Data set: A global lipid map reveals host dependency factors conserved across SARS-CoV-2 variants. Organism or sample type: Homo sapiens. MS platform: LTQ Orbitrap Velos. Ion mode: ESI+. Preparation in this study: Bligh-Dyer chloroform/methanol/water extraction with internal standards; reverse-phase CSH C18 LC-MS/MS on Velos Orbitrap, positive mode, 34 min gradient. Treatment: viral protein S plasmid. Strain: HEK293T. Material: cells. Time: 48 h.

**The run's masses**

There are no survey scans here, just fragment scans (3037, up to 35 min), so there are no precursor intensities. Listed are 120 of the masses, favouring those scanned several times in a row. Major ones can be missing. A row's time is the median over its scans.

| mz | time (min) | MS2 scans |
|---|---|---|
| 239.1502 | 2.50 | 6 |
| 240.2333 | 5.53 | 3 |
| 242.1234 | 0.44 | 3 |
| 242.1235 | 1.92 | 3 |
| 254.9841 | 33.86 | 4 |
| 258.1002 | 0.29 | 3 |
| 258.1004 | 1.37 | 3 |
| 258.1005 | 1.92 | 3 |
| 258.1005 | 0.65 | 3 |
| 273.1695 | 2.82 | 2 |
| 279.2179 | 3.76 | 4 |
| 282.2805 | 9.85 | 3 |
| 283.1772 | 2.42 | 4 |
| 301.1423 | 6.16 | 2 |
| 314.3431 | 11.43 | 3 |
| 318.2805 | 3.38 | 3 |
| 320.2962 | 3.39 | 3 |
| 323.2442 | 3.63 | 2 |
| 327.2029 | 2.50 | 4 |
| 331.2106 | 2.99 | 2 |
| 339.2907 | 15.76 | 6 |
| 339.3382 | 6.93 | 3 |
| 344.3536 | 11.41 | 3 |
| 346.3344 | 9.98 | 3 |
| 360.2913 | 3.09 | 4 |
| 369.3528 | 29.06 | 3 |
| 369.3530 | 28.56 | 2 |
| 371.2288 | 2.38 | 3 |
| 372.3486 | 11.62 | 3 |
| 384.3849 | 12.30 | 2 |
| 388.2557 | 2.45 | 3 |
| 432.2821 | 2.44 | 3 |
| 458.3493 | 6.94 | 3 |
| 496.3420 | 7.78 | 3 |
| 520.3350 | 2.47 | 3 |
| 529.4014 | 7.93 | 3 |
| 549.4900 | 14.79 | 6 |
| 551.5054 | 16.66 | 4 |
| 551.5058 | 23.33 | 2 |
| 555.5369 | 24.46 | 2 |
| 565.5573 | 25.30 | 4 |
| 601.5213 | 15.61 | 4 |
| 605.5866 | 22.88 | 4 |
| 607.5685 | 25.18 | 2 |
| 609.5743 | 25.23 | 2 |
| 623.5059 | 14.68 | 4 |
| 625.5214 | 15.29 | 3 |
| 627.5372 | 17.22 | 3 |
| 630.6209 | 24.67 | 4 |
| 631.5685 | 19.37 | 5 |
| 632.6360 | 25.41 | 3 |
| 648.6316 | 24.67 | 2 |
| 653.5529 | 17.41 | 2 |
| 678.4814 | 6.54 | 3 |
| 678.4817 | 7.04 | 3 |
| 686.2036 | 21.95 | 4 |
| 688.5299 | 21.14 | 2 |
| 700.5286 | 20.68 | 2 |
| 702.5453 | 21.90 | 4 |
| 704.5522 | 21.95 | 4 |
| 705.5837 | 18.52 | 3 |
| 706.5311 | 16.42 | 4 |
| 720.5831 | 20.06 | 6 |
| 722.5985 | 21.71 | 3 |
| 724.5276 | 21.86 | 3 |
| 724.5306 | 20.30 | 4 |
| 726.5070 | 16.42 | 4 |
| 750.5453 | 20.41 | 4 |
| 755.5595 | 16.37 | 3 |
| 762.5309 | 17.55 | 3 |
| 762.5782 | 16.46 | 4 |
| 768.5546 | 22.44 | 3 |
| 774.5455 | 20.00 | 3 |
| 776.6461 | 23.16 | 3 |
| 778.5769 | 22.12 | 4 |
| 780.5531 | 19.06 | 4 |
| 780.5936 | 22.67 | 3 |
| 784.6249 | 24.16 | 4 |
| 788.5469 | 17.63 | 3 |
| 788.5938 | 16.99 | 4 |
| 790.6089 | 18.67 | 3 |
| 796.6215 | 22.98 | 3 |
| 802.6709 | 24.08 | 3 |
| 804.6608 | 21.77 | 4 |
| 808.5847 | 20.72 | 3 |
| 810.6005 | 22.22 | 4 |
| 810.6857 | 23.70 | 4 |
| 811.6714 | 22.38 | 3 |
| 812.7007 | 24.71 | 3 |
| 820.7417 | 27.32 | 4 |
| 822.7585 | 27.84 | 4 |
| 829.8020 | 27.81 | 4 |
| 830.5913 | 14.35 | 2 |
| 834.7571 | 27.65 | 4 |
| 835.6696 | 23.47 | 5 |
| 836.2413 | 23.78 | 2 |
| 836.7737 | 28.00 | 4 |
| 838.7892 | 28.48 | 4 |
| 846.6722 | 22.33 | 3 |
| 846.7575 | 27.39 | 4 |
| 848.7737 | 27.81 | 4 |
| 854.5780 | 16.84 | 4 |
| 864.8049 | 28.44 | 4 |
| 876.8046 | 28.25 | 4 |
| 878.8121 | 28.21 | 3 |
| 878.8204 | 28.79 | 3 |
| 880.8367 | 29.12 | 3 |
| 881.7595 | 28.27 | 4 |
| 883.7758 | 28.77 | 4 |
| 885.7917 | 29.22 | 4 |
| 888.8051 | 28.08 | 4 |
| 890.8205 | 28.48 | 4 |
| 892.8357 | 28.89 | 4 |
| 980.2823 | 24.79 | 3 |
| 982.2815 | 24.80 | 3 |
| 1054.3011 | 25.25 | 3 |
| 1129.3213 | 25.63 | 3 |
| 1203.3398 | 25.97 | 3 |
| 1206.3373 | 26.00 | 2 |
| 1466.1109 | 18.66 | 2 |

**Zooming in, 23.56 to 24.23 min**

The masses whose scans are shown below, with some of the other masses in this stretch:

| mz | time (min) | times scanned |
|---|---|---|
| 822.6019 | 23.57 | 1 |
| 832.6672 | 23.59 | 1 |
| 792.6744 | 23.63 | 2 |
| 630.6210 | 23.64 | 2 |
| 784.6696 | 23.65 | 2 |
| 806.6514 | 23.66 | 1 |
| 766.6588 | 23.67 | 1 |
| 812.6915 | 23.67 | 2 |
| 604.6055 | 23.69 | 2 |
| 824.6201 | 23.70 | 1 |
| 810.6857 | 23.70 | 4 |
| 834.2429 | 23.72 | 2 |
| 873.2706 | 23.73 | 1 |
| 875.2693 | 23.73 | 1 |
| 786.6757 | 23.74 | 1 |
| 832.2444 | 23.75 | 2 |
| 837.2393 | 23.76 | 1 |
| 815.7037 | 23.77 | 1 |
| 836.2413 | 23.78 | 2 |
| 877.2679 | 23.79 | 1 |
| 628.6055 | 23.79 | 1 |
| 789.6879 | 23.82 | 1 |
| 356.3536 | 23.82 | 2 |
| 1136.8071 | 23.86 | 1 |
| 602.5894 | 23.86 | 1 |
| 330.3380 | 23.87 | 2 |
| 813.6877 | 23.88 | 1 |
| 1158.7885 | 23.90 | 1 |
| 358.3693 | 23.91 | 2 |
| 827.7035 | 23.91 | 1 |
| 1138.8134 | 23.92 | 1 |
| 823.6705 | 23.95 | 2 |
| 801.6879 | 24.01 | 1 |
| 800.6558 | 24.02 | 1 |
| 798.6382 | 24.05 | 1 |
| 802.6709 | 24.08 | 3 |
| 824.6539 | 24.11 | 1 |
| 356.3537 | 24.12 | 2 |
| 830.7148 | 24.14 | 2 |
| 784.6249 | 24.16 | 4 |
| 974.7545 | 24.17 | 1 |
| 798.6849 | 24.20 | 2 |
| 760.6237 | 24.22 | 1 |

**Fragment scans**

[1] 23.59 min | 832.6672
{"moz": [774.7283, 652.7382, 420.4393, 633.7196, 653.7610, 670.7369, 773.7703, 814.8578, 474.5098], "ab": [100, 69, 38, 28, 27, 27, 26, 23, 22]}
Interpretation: Best ion formula, uncertain: C48H91NNaO8+. This ion alone may not settle the call.

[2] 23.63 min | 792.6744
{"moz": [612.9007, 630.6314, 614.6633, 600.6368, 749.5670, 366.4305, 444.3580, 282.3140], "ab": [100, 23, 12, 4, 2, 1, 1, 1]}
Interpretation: Best ion formula, uncertain: C48H90NO7+. Much of the strong signal is not assigned to this ion.

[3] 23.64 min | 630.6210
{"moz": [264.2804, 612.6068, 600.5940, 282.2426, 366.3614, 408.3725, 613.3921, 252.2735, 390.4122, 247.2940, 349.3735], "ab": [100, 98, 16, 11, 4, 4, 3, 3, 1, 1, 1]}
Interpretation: The ion is C42H80NO2+. This scan alone may not settle the call.

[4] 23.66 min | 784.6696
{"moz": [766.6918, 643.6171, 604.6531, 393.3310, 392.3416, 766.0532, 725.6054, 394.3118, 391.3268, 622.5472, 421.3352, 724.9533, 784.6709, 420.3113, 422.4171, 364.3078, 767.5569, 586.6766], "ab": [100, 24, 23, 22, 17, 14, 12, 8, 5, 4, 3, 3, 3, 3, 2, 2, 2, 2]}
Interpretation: Best ion formula, uncertain: C46H90NO8+. This scan alone may not settle the call. Much of the strong signal is not assigned to this ion.

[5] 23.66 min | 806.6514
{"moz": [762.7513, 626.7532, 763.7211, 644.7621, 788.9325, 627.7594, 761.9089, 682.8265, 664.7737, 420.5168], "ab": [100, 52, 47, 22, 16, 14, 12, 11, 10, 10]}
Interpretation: The ion is C46H89NNaO8+. This ion alone may not settle the call.

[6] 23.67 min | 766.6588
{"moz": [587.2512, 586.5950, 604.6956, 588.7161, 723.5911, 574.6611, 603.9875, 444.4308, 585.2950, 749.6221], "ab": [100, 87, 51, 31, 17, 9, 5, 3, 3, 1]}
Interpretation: Best ion formula, uncertain: C46H88NO7+. Much of the strong signal is not assigned to this ion.

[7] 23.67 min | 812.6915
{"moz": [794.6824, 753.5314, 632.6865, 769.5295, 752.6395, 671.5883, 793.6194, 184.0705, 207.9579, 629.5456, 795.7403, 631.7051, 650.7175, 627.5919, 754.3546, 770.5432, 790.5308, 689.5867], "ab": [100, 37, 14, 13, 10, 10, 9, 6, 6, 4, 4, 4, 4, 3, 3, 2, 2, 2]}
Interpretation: Best ion formula, uncertain: C48H92NO8+. The selected precursor is its M+2 isotope peak.

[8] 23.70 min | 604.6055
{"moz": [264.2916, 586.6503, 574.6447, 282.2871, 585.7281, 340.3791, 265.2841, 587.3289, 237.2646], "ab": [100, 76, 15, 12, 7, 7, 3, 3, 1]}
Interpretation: Best ion formula, uncertain: C40H78NO2+. This scan alone may not settle the call. Much of the strong signal is not assigned to this ion.

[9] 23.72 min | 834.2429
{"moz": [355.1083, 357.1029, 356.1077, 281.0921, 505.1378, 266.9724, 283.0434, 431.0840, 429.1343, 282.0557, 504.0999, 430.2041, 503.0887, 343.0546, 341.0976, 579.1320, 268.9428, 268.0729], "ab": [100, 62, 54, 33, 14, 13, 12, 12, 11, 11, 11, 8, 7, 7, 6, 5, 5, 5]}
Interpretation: Likely siloxane background ion. This scan alone may not settle the call. (p = 0.93)

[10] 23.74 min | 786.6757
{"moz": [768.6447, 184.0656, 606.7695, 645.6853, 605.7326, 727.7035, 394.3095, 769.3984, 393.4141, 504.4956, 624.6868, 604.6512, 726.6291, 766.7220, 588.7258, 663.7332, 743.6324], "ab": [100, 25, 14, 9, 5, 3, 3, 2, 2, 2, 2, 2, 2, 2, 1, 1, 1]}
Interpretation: Best ion formula, uncertain: C46H90NO8+. The selected precursor is its M+2 isotope peak.

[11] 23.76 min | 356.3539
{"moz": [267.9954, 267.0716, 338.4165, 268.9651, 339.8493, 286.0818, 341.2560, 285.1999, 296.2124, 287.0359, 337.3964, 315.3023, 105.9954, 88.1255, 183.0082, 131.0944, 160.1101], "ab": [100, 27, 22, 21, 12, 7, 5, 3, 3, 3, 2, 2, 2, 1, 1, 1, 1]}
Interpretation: The ion is C22H46NO2+. Much of the strong signal is not assigned to this ion.

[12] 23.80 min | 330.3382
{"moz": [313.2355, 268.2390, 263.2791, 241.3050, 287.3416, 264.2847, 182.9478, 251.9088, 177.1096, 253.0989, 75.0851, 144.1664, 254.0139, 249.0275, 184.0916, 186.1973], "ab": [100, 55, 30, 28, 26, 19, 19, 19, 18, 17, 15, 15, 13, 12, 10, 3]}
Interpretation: Best ion formula, uncertain: C20H44NO2+. Much of the strong signal is not assigned to this ion.

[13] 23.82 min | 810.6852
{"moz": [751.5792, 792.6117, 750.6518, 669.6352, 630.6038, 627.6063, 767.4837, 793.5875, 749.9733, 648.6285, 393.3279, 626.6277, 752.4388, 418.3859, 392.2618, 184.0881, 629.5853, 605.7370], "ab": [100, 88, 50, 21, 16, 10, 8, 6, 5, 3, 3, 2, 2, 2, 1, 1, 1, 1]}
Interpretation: Best ion formula, uncertain: C48H92NO8+. This scan alone may not settle the call. Much of the strong signal is not assigned to this ion.

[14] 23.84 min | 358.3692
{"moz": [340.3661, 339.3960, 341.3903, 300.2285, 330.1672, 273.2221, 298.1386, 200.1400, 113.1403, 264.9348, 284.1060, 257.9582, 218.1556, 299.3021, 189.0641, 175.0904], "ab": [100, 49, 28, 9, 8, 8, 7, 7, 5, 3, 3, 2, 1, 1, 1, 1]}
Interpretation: Best ion formula, uncertain: C22H48NO2+.

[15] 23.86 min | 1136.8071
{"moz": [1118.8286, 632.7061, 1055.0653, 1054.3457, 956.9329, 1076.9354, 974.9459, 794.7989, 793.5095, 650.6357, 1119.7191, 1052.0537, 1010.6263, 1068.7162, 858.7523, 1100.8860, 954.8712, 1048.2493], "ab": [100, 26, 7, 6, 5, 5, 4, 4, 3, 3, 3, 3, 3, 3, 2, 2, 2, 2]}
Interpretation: Best ion formula, uncertain: C60H114NO18+. This scan alone may not settle the call. Much of the strong signal is not assigned to this ion.

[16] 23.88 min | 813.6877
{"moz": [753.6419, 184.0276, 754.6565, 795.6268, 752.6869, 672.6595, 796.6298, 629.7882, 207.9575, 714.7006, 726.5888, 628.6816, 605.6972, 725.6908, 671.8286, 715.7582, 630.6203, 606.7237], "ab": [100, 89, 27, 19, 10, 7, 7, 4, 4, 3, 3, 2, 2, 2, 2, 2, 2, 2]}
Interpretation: Best ion formula, uncertain: C47H94N2O6P+. This scan alone may not settle the call.

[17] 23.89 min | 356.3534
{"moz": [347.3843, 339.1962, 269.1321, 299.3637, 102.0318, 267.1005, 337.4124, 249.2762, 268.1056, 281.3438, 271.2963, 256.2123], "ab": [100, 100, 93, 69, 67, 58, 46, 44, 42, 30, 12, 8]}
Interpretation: Best ion formula, uncertain: C22H46NO2+. Much of the strong signal is not assigned to this ion.

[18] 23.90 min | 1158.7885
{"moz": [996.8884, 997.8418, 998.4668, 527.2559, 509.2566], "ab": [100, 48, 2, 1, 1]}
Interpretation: Best ion formula, uncertain: C60H113NNaO18+. This ion alone may not settle the call.

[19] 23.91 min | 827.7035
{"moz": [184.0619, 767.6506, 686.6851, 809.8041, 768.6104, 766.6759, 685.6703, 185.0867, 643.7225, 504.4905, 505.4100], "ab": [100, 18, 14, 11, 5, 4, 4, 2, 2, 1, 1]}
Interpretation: Best ion formula, uncertain: C48H96N2O6P+. This scan alone may not settle the call.

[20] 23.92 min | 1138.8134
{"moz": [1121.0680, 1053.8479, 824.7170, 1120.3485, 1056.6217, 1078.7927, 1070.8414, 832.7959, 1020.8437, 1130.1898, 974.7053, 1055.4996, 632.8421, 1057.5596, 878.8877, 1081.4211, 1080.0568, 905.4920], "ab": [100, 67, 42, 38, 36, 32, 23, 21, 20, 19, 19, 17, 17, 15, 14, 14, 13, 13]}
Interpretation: Best ion formula, uncertain: C60H114NO18+. The selected precursor is its M+2 isotope peak.

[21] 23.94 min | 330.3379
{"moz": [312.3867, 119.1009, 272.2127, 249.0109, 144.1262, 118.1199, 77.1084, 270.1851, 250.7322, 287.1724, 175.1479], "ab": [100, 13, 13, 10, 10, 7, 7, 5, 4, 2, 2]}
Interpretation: Likely formula C20H40O2 ([M+NH4]+, ion C20H44NO2+). Much of the strong signal is not assigned to this ion.

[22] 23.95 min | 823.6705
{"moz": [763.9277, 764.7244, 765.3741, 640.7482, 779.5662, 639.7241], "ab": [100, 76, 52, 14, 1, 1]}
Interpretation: The ion is C46H93N2NaO6P+. This scan alone may not settle the call. Much of the strong signal is not assigned to this ion.

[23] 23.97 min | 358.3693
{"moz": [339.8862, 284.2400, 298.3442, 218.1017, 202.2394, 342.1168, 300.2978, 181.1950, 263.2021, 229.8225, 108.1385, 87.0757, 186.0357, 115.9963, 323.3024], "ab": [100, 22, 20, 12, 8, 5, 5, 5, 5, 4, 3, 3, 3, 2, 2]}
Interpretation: The ion is C22H48NO2+. Much of the strong signal is not assigned to this ion.

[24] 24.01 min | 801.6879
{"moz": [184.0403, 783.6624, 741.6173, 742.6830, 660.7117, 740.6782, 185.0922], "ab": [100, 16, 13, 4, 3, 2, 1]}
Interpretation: Best ion formula, uncertain: C46H94N2O6P+.

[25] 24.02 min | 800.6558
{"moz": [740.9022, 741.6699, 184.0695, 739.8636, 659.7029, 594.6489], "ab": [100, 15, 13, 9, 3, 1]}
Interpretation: Best ion formula, uncertain: C46H91NO7P+. Much of the strong signal is not assigned to this ion.

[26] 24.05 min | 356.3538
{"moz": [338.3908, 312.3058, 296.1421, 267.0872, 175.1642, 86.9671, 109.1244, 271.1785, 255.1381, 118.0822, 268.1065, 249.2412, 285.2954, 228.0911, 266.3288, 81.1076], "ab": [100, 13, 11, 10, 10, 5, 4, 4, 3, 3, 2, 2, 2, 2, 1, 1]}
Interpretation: The ion is C22H46NO2+. Much of the strong signal is not assigned to this ion.

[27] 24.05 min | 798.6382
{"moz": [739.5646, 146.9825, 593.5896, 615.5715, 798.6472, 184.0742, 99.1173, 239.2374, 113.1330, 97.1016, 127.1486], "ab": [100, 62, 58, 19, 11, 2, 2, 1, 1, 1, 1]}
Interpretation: Probably PC O-36:0, C44H90NO7P, as [M+Na]+. (p = 0.76).
Peak assignments:
- 798.6472 = precursor
- 739.5646 = C41H81NaO7P+
- 615.5715 = C39H76NaO3+
- 593.5896 = C39H77O3+
- 146.9825 = C2H5NaO4P+

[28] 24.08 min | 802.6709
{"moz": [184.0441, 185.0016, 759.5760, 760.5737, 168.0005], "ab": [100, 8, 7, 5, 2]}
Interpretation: Best ion formula, uncertain: C46H93NO7P+. This scan alone may not settle the call. (p = 0.80)

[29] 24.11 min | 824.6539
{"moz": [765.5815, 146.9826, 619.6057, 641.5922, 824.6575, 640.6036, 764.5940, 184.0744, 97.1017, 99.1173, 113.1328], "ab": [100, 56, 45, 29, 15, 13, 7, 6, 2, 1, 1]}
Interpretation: Best ion formula, uncertain: C46H92NNaO7P+. (p = 0.64).
Peak assignments:
- 824.6575 = precursor
- 765.5815 = C43H83NaO7P+
- 764.5940 = C43H84NNaO6P+
- 619.6057 = C41H79O3+
- 146.9826 = C2H5NaO4P+

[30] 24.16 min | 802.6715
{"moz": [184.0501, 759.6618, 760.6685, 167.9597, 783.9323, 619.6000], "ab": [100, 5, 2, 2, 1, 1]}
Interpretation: Best ion formula, uncertain: C46H93NO7P+. This scan alone may not settle the call. (p = 0.85)

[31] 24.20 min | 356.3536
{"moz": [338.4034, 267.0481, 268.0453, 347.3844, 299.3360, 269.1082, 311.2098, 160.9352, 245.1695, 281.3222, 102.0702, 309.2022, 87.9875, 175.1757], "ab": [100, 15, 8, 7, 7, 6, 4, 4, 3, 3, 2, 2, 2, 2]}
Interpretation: The ion is C22H46NO2+. Much of the strong signal is not assigned to this ion.

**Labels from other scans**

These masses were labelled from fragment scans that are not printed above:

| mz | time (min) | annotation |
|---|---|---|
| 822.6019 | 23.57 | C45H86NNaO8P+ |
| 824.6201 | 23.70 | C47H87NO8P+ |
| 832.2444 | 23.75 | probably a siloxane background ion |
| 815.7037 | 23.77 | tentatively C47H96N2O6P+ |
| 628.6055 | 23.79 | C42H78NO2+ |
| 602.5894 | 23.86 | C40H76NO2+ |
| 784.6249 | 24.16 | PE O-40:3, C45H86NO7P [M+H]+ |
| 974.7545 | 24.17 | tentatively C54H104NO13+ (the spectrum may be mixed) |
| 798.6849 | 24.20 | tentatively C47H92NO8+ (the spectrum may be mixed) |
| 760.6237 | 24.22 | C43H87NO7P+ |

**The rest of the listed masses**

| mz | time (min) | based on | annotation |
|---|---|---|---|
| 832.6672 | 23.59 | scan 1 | tentatively C48H91NNaO8+ |
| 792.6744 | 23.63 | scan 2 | tentatively C48H90NO7+ (the spectrum may be mixed) |
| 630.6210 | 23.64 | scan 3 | probably C42H80NO2+ |
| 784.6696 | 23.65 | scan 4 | tentatively C46H90NO8+ (the spectrum may be mixed) |
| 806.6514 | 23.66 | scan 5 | probably C46H89NNaO8+ |
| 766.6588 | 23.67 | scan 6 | tentatively C46H88NO7+ (the spectrum may be mixed) |
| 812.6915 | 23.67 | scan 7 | perhaps an isotope peak of C48H92NO8+ |
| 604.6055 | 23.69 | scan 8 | tentatively C40H78NO2+ (the spectrum may be mixed) |
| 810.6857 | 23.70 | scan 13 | tentatively C48H92NO8+ (the spectrum may be mixed) |
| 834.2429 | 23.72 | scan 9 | probably a siloxane background ion |
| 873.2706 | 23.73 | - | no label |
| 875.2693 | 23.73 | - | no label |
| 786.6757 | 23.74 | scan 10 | perhaps an isotope peak of C46H90NO8+ |
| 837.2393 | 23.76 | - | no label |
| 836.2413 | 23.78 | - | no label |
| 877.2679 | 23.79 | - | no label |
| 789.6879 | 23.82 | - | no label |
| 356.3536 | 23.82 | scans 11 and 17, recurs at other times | probably C22H46NO2+ (the spectrum may be mixed) (perhaps background, or a peak's tail) |
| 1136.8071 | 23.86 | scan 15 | tentatively C60H114NO18+ (the spectrum may be mixed) |
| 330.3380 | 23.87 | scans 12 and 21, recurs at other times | probably C20H40O2 [M+NH4]+ (the spectrum may be mixed) (perhaps background, or a peak's tail) |
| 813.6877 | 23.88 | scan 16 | tentatively C47H94N2O6P+ |
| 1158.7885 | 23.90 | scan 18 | tentatively C60H113NNaO18+ |
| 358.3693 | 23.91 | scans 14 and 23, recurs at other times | tentatively C22H48NO2+ (perhaps background, or a peak's tail) |
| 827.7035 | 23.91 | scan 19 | tentatively C48H96N2O6P+ |
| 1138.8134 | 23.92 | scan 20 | perhaps an isotope peak of C60H114NO18+ |
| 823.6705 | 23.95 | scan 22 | probably C46H93N2NaO6P+ (the spectrum may be mixed) |
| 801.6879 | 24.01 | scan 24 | tentatively C46H94N2O6P+ |
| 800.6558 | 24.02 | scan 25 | tentatively C46H91NO7P+ (the spectrum may be mixed) |
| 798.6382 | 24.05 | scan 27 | likely PC O-36:0, C44H90NO7P [M+Na]+ |
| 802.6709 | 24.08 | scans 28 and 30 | tentatively C46H93NO7P+ |
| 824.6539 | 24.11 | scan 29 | tentatively C46H92NNaO7P+ |
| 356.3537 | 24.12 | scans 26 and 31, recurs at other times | probably C22H46NO2+ (the spectrum may be mixed) (perhaps background, or a peak's tail) |
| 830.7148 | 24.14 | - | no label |